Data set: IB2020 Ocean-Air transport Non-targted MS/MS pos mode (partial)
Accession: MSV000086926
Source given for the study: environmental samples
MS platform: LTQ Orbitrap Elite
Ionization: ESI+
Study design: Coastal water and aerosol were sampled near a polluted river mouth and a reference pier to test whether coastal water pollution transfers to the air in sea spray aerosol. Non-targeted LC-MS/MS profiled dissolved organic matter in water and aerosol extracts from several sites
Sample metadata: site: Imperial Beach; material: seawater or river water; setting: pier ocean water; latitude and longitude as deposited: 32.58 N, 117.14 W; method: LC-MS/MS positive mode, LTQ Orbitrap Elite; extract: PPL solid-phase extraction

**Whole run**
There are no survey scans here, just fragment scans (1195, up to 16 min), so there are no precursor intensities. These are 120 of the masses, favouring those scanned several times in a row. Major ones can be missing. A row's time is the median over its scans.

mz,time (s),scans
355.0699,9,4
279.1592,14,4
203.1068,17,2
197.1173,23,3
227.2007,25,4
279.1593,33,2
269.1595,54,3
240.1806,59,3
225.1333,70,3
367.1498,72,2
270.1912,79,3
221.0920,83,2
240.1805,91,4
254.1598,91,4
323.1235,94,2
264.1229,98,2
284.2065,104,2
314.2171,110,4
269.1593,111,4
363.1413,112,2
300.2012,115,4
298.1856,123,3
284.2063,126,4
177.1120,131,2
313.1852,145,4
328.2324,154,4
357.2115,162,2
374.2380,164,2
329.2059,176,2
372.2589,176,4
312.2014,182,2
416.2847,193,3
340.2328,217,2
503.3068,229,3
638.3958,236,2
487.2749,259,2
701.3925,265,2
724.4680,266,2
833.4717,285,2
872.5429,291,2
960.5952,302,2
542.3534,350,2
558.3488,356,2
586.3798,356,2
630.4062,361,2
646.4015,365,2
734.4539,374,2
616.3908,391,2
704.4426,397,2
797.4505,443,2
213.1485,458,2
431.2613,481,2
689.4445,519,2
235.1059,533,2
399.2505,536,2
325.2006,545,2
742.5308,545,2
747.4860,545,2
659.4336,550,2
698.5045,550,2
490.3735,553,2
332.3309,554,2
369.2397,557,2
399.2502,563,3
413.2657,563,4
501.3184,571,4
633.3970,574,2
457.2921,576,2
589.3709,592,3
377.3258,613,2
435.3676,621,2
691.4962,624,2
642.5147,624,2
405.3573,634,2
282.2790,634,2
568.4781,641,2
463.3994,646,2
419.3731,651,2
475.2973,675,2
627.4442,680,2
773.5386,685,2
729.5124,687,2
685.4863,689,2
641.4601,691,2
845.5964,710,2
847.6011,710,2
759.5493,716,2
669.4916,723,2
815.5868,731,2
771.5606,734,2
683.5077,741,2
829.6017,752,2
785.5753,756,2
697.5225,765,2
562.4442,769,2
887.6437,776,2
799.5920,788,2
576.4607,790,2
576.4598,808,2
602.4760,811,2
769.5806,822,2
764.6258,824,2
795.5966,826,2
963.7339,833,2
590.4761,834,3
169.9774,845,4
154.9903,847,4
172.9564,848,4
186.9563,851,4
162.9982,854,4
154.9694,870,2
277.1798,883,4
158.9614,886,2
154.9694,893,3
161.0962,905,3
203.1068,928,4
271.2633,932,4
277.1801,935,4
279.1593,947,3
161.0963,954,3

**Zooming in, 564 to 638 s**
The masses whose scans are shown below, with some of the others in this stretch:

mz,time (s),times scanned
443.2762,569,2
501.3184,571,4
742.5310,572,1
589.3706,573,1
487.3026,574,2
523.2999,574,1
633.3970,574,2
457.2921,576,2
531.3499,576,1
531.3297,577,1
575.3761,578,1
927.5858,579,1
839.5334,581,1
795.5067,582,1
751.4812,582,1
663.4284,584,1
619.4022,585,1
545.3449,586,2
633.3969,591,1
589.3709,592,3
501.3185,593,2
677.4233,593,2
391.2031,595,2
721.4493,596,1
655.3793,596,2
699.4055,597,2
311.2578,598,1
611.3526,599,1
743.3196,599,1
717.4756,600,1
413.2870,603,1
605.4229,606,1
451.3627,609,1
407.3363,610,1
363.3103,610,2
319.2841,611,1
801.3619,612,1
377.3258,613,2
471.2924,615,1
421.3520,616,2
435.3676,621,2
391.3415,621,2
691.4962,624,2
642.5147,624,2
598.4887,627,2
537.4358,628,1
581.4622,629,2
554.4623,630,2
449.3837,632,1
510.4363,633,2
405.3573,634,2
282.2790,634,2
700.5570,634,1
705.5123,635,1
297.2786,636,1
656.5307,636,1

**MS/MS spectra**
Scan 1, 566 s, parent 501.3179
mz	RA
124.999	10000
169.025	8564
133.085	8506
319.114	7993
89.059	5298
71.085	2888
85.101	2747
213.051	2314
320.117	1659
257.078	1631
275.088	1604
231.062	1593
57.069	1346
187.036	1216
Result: [M+H]+ of C23H49O9P; a weak lead is CCCCCCCCCCCCCOCCOCCOCCOCCOCCOP(=O)(O)O or something close to it. Confidence 0.51. Likely class: Organic phosphoric acids and derivatives.
Ranked candidates for C23H49O9P [M+H]+:
CCCCCCCCCCCCCOCCOCCOCCOCCOCCOP(=O)(O)O 0.21
other 0.79

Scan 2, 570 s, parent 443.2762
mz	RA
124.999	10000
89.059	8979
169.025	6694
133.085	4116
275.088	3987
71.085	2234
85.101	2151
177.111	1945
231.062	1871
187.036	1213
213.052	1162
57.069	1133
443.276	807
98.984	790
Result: [M+H]+ of C20H43O8P; a weak lead is CCCCCCCCCCCCOCCOCCOCCOCCOP(=O)(O)O or something close to it. Confidence 0.65. Likely class: Organic phosphoric acids and derivatives.

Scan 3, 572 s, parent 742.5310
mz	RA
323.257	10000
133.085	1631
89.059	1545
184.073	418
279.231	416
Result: Small ions: 89.059 C4H9O2+. No confident formula. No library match.

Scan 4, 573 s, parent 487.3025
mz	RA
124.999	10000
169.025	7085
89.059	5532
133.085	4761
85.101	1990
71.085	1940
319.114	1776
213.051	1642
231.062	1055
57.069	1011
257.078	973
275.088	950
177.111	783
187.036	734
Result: [M+H]+ of C22H47O9P; a weak lead is CCCCCCCCCCCCOCCOCCOCCOCCOCCOP(=O)(O)O or something close to it. Confidence 0.66.

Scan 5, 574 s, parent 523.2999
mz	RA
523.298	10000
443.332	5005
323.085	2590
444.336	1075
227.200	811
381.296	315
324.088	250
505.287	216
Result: Comes out with scan 1, and together they fit one molecule, C23H49O9P, as [M+H]+ there and [M+Na]+ here. So this ion is probably C23H49NaO9P+.
Ranked candidates for C23H49O9P [M+Na]+:
CCCCCCCCCCCCCOCCOCCOCCOCCOCCOP(=O)(O)O 0.32
CC(C)CCCCCCCCCCOCCOCCOCCOCCOCCOP(=O)(O)O (in silico) 0.05
other 0.63

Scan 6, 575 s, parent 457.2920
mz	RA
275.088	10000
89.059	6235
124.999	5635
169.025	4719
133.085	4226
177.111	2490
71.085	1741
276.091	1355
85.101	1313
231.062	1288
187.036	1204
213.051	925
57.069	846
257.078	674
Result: [M+H]+ of C21H45O8P; a weak lead is CCCCCCCCCCCCCOCCOCCOCCOCCOP(=O)(O)O or something close to it. Confidence 0.51.
Ranked candidates for C21H45O8P [M+H]+:
CCCCCCCCCCCCCOCCOCCOCCOCCOP(=O)(O)O 0.32
CC(C)CCCCCCCCCCOCCOCCOCCOCCOP(=O)(O)O (in silico) 0.03
other 0.65

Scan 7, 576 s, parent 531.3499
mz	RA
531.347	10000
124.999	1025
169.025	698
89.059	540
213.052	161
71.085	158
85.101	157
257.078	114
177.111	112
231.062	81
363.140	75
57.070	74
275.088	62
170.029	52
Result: Tentative composition C26H52NaO9+. This ion alone may not settle the call. Confidence 0.66.

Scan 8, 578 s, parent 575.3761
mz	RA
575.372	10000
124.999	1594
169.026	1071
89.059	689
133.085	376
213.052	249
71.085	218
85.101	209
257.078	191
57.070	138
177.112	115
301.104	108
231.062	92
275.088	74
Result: Tentative composition C28H56NaO10+. This ion alone may not settle the call. Confidence 0.62.

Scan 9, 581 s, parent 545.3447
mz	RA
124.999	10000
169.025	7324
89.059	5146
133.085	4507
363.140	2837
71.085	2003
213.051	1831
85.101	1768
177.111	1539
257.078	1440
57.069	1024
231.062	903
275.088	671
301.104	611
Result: [M+H]+ of C25H53O10P; a weak lead is CCCCCCCCCCCCCOCCOCCOCCOCCOCCOCCOP(=O)(O)O or something close to it. Confidence 0.51.
Ranked candidates for C25H53O10P [M+H]+:
CCCCCCCCCCCCCOCCOCCOCCOCCOCCOCCOP(=O)(O)O 0.18
CC(C)CCCCCCCCCCOCCOCCOCCOCCOCCOCCOP(=O)(O)O 0.08
other 0.74

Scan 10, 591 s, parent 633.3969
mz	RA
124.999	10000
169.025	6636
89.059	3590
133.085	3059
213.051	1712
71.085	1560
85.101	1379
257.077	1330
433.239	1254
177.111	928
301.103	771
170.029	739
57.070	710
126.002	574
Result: Small ions: 89.059 C4H9O2+, 85.101 C6H13+, 71.085 C5H11+, 57.070 C4H9+. Ranked ion formulas (unconfirmed): C34H58NaO9+, score 0.24. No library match.

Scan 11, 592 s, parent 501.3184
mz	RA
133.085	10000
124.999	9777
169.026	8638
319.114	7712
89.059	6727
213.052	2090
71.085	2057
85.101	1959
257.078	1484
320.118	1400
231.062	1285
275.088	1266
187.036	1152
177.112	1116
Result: [M+H]+ of C23H49O9P; a weak lead is CCCCCCCCCCCCCOCCOCCOCCOCCOCCOP(=O)(O)O or something close to it. Confidence 0.51.
Ranked candidates for C23H49O9P [M+H]+:
CCCCCCCCCCCCCOCCOCCOCCOCCOCCOP(=O)(O)O 0.21
other 0.79

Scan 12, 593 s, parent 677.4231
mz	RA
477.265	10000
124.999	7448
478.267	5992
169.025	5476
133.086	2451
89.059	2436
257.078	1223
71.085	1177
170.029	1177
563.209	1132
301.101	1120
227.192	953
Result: The ion is C31H66O13P+. A better scan would help confirm this.

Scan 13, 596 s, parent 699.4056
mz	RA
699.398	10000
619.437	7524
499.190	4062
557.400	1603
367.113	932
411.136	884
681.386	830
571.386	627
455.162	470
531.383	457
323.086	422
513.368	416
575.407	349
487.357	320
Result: Losses from the precursor: HPO3 to 619.437. [M+Na]+ of C31H65O13P; a weak lead is CCCCCCCCCCCCCOCCOCCOCCOCCOCCOCCOCCOCCOCCOP(=O)(O)O or something close to it. Confidence 0.52.

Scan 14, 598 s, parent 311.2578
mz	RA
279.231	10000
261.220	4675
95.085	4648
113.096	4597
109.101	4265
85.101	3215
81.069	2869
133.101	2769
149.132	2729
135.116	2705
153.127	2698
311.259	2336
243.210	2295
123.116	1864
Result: Losses from the precursor: CH4O to 279.231. A weak lead: FA 18:2;O methyl ester, C19H34O3, [M+H]+. Confidence 0.57.

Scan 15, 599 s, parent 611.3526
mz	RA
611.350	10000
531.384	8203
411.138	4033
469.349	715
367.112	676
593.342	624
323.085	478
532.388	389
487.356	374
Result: Losses from the precursor: HPO3 to 531.384. Tentative composition C27H57NaO11P+. Confidence 0.60.
Ranked candidates for C27H57O11P [M+Na]+:
CCCCCCCCCCCCCOCCOCCOCCOCCOCCOCCOCCOP(=O)(O)O (in silico) 0.14
other 0.86

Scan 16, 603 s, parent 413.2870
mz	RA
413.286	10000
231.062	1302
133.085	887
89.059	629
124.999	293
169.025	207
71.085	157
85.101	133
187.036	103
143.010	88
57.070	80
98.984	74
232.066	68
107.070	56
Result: Likely formula C21H42O6 ([M+Na]+, ion C21H42NaO6+). This ion alone may not settle the call. Confidence 0.83.

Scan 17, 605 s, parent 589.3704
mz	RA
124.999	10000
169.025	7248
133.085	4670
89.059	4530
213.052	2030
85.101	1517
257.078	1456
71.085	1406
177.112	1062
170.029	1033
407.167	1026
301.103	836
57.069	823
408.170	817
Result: Likely formula C27H57O11P ([M+H]+, ion C27H58O11P+). Confidence 0.79. Likely class: Organic phosphoric acids and derivatives.
Ranked candidates for C27H57O11P [M+H]+:
CCCCCCCCCCCCCOCCOCCOCCOCCOCCOCCOCCOP(=O)(O)O (in silico) 0.06
CC(C)CCCCCCCCCCOCCOCCOCCOCCOCCOCCOCCOP(=O)(O)O (in silico) 0.04
other 0.90

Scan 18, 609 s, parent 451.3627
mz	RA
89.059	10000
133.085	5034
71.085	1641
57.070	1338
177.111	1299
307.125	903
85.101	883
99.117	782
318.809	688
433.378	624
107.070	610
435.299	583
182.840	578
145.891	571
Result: Likely formula C24H50O7 ([M+H]+, ion C24H51O7+). Confidence 0.95.

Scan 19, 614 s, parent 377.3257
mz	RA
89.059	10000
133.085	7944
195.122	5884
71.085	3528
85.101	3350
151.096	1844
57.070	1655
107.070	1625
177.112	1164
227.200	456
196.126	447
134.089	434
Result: [M+H]+ of C21H44O5; a weak lead is 2-[2-[2-(2-tridecoxyethoxy)ethoxy]ethoxy]ethanol, CCCCCCCCCCCCCOCCOCCOCCOCCO or something close to it. Confidence 0.58. Likely class: Organooxygen compounds.

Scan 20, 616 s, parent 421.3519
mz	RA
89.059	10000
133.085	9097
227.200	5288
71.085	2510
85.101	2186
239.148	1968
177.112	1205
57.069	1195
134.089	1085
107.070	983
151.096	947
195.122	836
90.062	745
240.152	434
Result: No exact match. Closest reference: Laureth-5, CCCCCCCCCCCCOCCOCCOCCOCCOCCO ([M+H]+ 407.3367), shifted by +14.0157 (+CH2). That gives C23H48O6 ([M+H]+). The scaffold is a hypothesis.

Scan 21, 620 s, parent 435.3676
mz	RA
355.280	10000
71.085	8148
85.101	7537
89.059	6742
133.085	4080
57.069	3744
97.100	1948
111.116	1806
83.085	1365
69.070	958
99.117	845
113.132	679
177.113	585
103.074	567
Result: Tentative composition C24H51O6+. Confidence 0.65.
Ranked candidates for C24H50O6 [M+H]+:
CCCCCCCCCCCCCCOCCOCCOCCOCCOCCO 0.23
CCCCCCCCCCCCOCC(C)OCC(C)OCCOCCOCCO 0.06
CCCCCCCCCCCCCOCC(C)OCCOCCOCCOCCO (in silico) 0.04
other 0.67

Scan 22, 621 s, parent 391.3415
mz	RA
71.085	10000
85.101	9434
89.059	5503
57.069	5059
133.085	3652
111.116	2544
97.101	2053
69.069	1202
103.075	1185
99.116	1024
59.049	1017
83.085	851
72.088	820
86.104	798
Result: Likely formula C22H46O5 ([M+H]+, ion C22H47O5+). Confidence 0.97. Likely class: Organooxygen compounds.
Ranked candidates for C22H46O5 [M+H]+:
2-[2-[2-(2-tetradecoxyethoxy)ethoxy]ethoxy]ethanol, CCCCCCCCCCCCCCOCCOCCOCCOCCO 0.16
CCCCCCCCCCCCCOCC(C)OCCOCCOCCO (in silico) 0.03
other 0.81

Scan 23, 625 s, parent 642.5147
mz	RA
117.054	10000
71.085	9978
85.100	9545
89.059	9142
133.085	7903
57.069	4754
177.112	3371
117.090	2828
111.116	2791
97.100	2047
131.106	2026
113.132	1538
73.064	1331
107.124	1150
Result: [M+NH4]+ of C33H68O10; a weak lead is CCCCCCCCCCCCCCCOCCOCCOCCOCCOCCOCCOCCOCCOCCO or something close to it. Confidence 0.52. Likely class: Organooxygen compounds.
Ranked candidates for C33H68O10 [M+NH4]+:
CCCCCCCCCCCCCCCOCCOCCOCCOCCOCCOCCOCCOCCOCCO 0.23
CCCCCCCCCCCCCOCC(C)OCC(C)OCCOCCOCCOCCOCCOCCOCCO 0.09
CCCCCCCCCCCCOCC(C)OCC(C)OCC(C)OCCOCCOCCOCCOCCOCCO 0.07
CCCCCCCCCCCCCCOCC(C)OCCOCCOCCOCCOCCOCCOCCOCCO (in silico) 0.03
other 0.58

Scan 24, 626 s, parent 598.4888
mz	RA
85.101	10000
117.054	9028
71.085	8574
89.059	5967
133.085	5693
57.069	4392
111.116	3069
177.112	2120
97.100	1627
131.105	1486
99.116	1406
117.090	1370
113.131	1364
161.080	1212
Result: [M+NH4]+ of C31H64O9; a weak lead is CCCCCCCCCCCCCCCOCCOCCOCCOCCOCCOCCOCCOCCO or something close to it. Confidence 0.59. Likely class: Organooxygen compounds.

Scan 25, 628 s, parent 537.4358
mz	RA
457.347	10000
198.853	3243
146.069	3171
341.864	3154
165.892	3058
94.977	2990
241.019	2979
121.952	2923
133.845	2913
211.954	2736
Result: The ion is C29H61O8+. This ion alone may not settle the call.

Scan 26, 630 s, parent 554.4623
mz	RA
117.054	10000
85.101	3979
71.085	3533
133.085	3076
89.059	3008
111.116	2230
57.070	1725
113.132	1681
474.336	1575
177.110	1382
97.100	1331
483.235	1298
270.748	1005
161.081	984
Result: Likely formula C29H60O8 ([M+NH4]+, ion C29H64NO8+). Confidence 0.94. Likely class: Organooxygen compounds.
Ranked candidates for C29H60O8 [M+NH4]+:
CCCCCCCCCCCCOCC(C)OCC(C)OCC(C)OCCOCCOCCOCCO 0.08
CCCCCCCCCCCCCCCOCCOCCOCCOCCOCCOCCOCCO 0.07
CCCCCCCCCCCCCOCC(C)OCC(C)OCCOCCOCCOCCOCCO 0.06
CCCCCCCCCCCCCCOCC(C)OCCOCCOCCOCCOCCOCCO 0.04
other 0.75

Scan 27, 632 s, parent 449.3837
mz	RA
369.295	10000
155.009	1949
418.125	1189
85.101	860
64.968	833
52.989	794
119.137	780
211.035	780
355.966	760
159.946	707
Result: Tentative composition C25H53O6+. A better scan would help confirm this.

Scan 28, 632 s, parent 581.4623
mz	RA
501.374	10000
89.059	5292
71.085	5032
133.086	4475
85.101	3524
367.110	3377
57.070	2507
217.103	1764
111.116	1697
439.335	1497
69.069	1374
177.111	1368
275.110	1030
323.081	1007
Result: Elutes with scan 24, and together they fit one molecule, C31H64O9, as [M+NH4]+ there and [M+H]+ here. The ion is then C31H65O9+.
Ranked candidates for C31H64O9 [M+H]+:
CCCCCCCCCCCCCCCOCCOCCOCCOCCOCCOCCOCCOCCO 0.45
other 0.55

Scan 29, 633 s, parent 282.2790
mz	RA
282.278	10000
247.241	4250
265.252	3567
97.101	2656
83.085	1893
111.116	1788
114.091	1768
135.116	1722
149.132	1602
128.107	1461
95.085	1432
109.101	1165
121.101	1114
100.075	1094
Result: Losses from the precursor: NH3 to 265.252, H2O + NH3 to 247.241. A weak lead: FA 18:1 amide, C18H35NO, [M+H]+. Confidence 0.54.

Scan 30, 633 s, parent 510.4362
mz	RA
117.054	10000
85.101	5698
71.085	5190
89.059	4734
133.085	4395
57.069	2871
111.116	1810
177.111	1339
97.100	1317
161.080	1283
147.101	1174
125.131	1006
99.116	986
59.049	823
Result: [M+NH4]+ of C27H56O7; a weak lead is CCCCCCCCCCCCCCCOCCOCCOCCOCCOCCOCCO or something close to it. Confidence 0.51. Likely class: Organooxygen compounds.
Ranked candidates for C27H56O7 [M+NH4]+:
CCCCCCCCCCCCCCCOCCOCCOCCOCCOCCOCCO 0.10
CCCCCCCCCCCCCCOCCOCCOCCOCCOCCOCCOC (in silico) 0.03
CCCCCCCCCCCCCOCC(C)OCC(C)OCCOCCOCCOCCO 0.03
other 0.84

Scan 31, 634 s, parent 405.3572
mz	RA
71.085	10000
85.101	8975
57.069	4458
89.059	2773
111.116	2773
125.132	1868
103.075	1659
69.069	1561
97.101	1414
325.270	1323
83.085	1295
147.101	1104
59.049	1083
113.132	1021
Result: Likely formula C23H48O5 ([M+H]+, ion C23H49O5+). Confidence 0.79.

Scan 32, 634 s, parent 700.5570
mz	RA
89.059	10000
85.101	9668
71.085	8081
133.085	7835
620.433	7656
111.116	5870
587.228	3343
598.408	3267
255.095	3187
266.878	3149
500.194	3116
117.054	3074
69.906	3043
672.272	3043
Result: Tentative composition C36H78NO11+. Confidence 0.86. Likely class: Organooxygen compounds.

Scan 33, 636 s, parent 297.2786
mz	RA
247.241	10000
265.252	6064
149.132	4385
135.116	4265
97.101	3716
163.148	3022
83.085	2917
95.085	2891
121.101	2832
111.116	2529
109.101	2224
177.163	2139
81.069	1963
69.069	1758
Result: Losses from the precursor: CH4O to 265.252. Likely formula C19H36O2 ([M+H]+, ion C19H37O2+). Confidence 0.84. Likely class: Fatty Acyls.

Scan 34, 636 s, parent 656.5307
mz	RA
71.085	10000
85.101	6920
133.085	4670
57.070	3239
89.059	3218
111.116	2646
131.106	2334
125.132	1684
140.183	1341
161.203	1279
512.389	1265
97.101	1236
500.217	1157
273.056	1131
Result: [M+NH4]+ of C34H70O10; a weak lead is CCCCCCCCCCCCCCCCOCCOCCOCCOCCOCCOCCOCCOCCOCCO or something close to it. Confidence 0.51. Likely class: Organooxygen compounds.
Ranked candidates for C34H70O10 [M+NH4]+:
CCCCCCCCCCCCCCCCOCCOCCOCCOCCOCCOCCOCCOCCOCCO 0.42
CCCCCCCCCCCCCOCCOCCOCCOCCOCCOCCOCCOCCOCCOC(C)C 0.20
CCCCCCCCCCCCCOCC(C)OCC(C)OCC(C)OCCOCCOCCOCCOCCOCCO 0.06
CCCCCCCCCCCCCCOCC(C)OCC(C)OCCOCCOCCOCCOCCOCCOCCO 0.04
other 0.28

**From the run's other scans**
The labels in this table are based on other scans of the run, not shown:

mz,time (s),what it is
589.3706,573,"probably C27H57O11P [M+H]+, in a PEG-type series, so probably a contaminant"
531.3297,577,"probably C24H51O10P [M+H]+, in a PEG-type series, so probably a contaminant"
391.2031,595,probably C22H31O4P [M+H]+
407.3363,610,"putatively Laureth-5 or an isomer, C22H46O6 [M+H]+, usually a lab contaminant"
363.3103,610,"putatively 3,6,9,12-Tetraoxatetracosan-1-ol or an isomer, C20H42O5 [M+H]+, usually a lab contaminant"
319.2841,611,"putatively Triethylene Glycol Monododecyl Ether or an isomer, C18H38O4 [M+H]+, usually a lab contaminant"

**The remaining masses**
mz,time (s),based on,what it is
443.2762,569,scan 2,"tentatively CCCCCCCCCCCCOCCOCCOCCOCCOP(=O)(O)O or an isomer, C20H43O8P [M+H]+, usually a lab contaminant"
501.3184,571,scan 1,"tentatively CCCCCCCCCCCCCOCCOCCOCCOCCOCCOP(=O)(O)O or an isomer, C23H49O9P [M+H]+, usually a lab contaminant"
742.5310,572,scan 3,no label
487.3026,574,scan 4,"tentatively CCCCCCCCCCCCOCCOCCOCCOCCOCCOP(=O)(O)O or an isomer, C22H47O9P [M+H]+, usually a lab contaminant"
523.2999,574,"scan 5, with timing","probably [M+Na]+ of the molecule that gives 501.3184 (tentatively CCCCCCCCCCCCCOCCOCCOCCOCCOCCOP(=O)(O)O or an isomer), usually a lab contaminant"
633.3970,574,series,"likely a PEG-type polymer or detergent, in a series with steps of C2H4O"
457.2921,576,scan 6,"tentatively CCCCCCCCCCCCCOCCOCCOCCOCCOP(=O)(O)O or an isomer, C21H45O8P [M+H]+, usually a lab contaminant"
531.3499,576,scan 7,tentatively C26H52NaO9+
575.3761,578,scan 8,tentatively C28H56NaO10+
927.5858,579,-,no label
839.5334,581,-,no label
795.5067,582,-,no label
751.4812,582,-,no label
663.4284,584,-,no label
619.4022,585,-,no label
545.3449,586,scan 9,"tentatively CCCCCCCCCCCCCOCCOCCOCCOCCOCCOCCOP(=O)(O)O or an isomer, C25H53O10P [M+H]+, usually a lab contaminant"
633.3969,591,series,"likely a PEG-type polymer or detergent, in a series with steps of C2H4O"
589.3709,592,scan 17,"probably C27H57O11P [M+H]+, in a PEG-type series, so probably a contaminant"
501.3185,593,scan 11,"tentatively CCCCCCCCCCCCCOCCOCCOCCOCCOCCOP(=O)(O)O or an isomer, C23H49O9P [M+H]+, usually a lab contaminant"
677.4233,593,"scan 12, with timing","probably [M+H]+ of the molecule that gives 699.4055 (C31H65O13P), usually a lab contaminant"
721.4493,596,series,"likely a PEG-type polymer or detergent, in a series with steps of C2H4O"
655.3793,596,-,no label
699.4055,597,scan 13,"tentatively CCCCCCCCCCCCCOCCOCCOCCOCCOCCOCCOCCOCCOCCOP(=O)(O)O or an isomer, C31H65O13P [M+Na]+, usually a lab contaminant"
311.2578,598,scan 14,"tentatively FA 18:2;O methyl ester, C19H34O3 [M+H]+"
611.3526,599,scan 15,tentatively C27H57NaO11P+
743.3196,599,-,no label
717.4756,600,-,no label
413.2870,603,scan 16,probably C21H42O6 [M+Na]+
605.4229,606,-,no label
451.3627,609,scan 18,probably C24H50O7 [M+H]+
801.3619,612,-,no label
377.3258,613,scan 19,"tentatively 2-[2-[2-(2-tridecoxyethoxy)ethoxy]ethoxy]ethanol or an isomer, C21H44O5 [M+H]+, usually a lab contaminant"
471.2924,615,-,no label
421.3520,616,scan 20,probably C23H48O6 [M+H]+
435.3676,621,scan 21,tentatively C24H51O6+
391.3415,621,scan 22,probably C22H46O5 [M+H]+
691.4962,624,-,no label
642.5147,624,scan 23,"tentatively CCCCCCCCCCCCCCCOCCOCCOCCOCCOCCOCCOCCOCCOCCO or an isomer, C33H68O10 [M+NH4]+, usually a lab contaminant"
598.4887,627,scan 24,"tentatively CCCCCCCCCCCCCCCOCCOCCOCCOCCOCCOCCOCCOCCO or an isomer, C31H64O9 [M+NH4]+, usually a lab contaminant"
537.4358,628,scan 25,probably C29H61O8+
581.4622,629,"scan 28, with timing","probably [M+H]+ of the molecule that gives 598.4887 (tentatively CCCCCCCCCCCCCCCOCCOCCOCCOCCOCCOCCOCCOCCO or an isomer), usually a lab contaminant"
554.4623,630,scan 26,probably C29H60O8 [M+NH4]+
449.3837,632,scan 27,tentatively C25H53O6+
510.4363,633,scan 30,"tentatively CCCCCCCCCCCCCCCOCCOCCOCCOCCOCCOCCO or an isomer, C27H56O7 [M+NH4]+, usually a lab contaminant"
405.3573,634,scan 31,probably C23H48O5 [M+H]+
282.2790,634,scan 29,"tentatively FA 18:1 amide, C18H35NO [M+H]+, usually a lab contaminant"
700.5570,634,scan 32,"tentatively C36H78NO11+, in a PEG-type series, so probably a contaminant"
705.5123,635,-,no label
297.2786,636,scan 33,probably C19H36O2 [M+H]+
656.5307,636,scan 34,"tentatively CCCCCCCCCCCCCCCCOCCOCCOCCOCCOCCOCCOCCOCCOCCO or an isomer, C34H70O10 [M+NH4]+, usually a lab contaminant"

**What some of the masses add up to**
- At 571 s, 2 masses probably come from one molecule, tentatively CCCCCCCCCCCCCOCCOCCOCCOCCOCCOP(=O)(O)O or an isomer (C23H49O9P), usually a lab contaminant: 501.3184 [M+H]+ and 523.2999 [M+Na]+.
- At 597 s, 2 masses probably come from one molecule, tentatively CCCCCCCCCCCCCOCCOCCOCCOCCOCCOCCOCCOCCOCCOP(=O)(O)O or an isomer (C31H65O13P), usually a lab contaminant: 699.4055 [M+Na]+ and 677.4233 [M+H]+.
- At 627 s, 2 masses probably come from one molecule, tentatively CCCCCCCCCCCCCCCOCCOCCOCCOCCOCCOCCOCCOCCO or an isomer (C31H64O9), usually a lab contaminant: 598.4887 [M+NH4]+ and 581.4622 [M+H]+.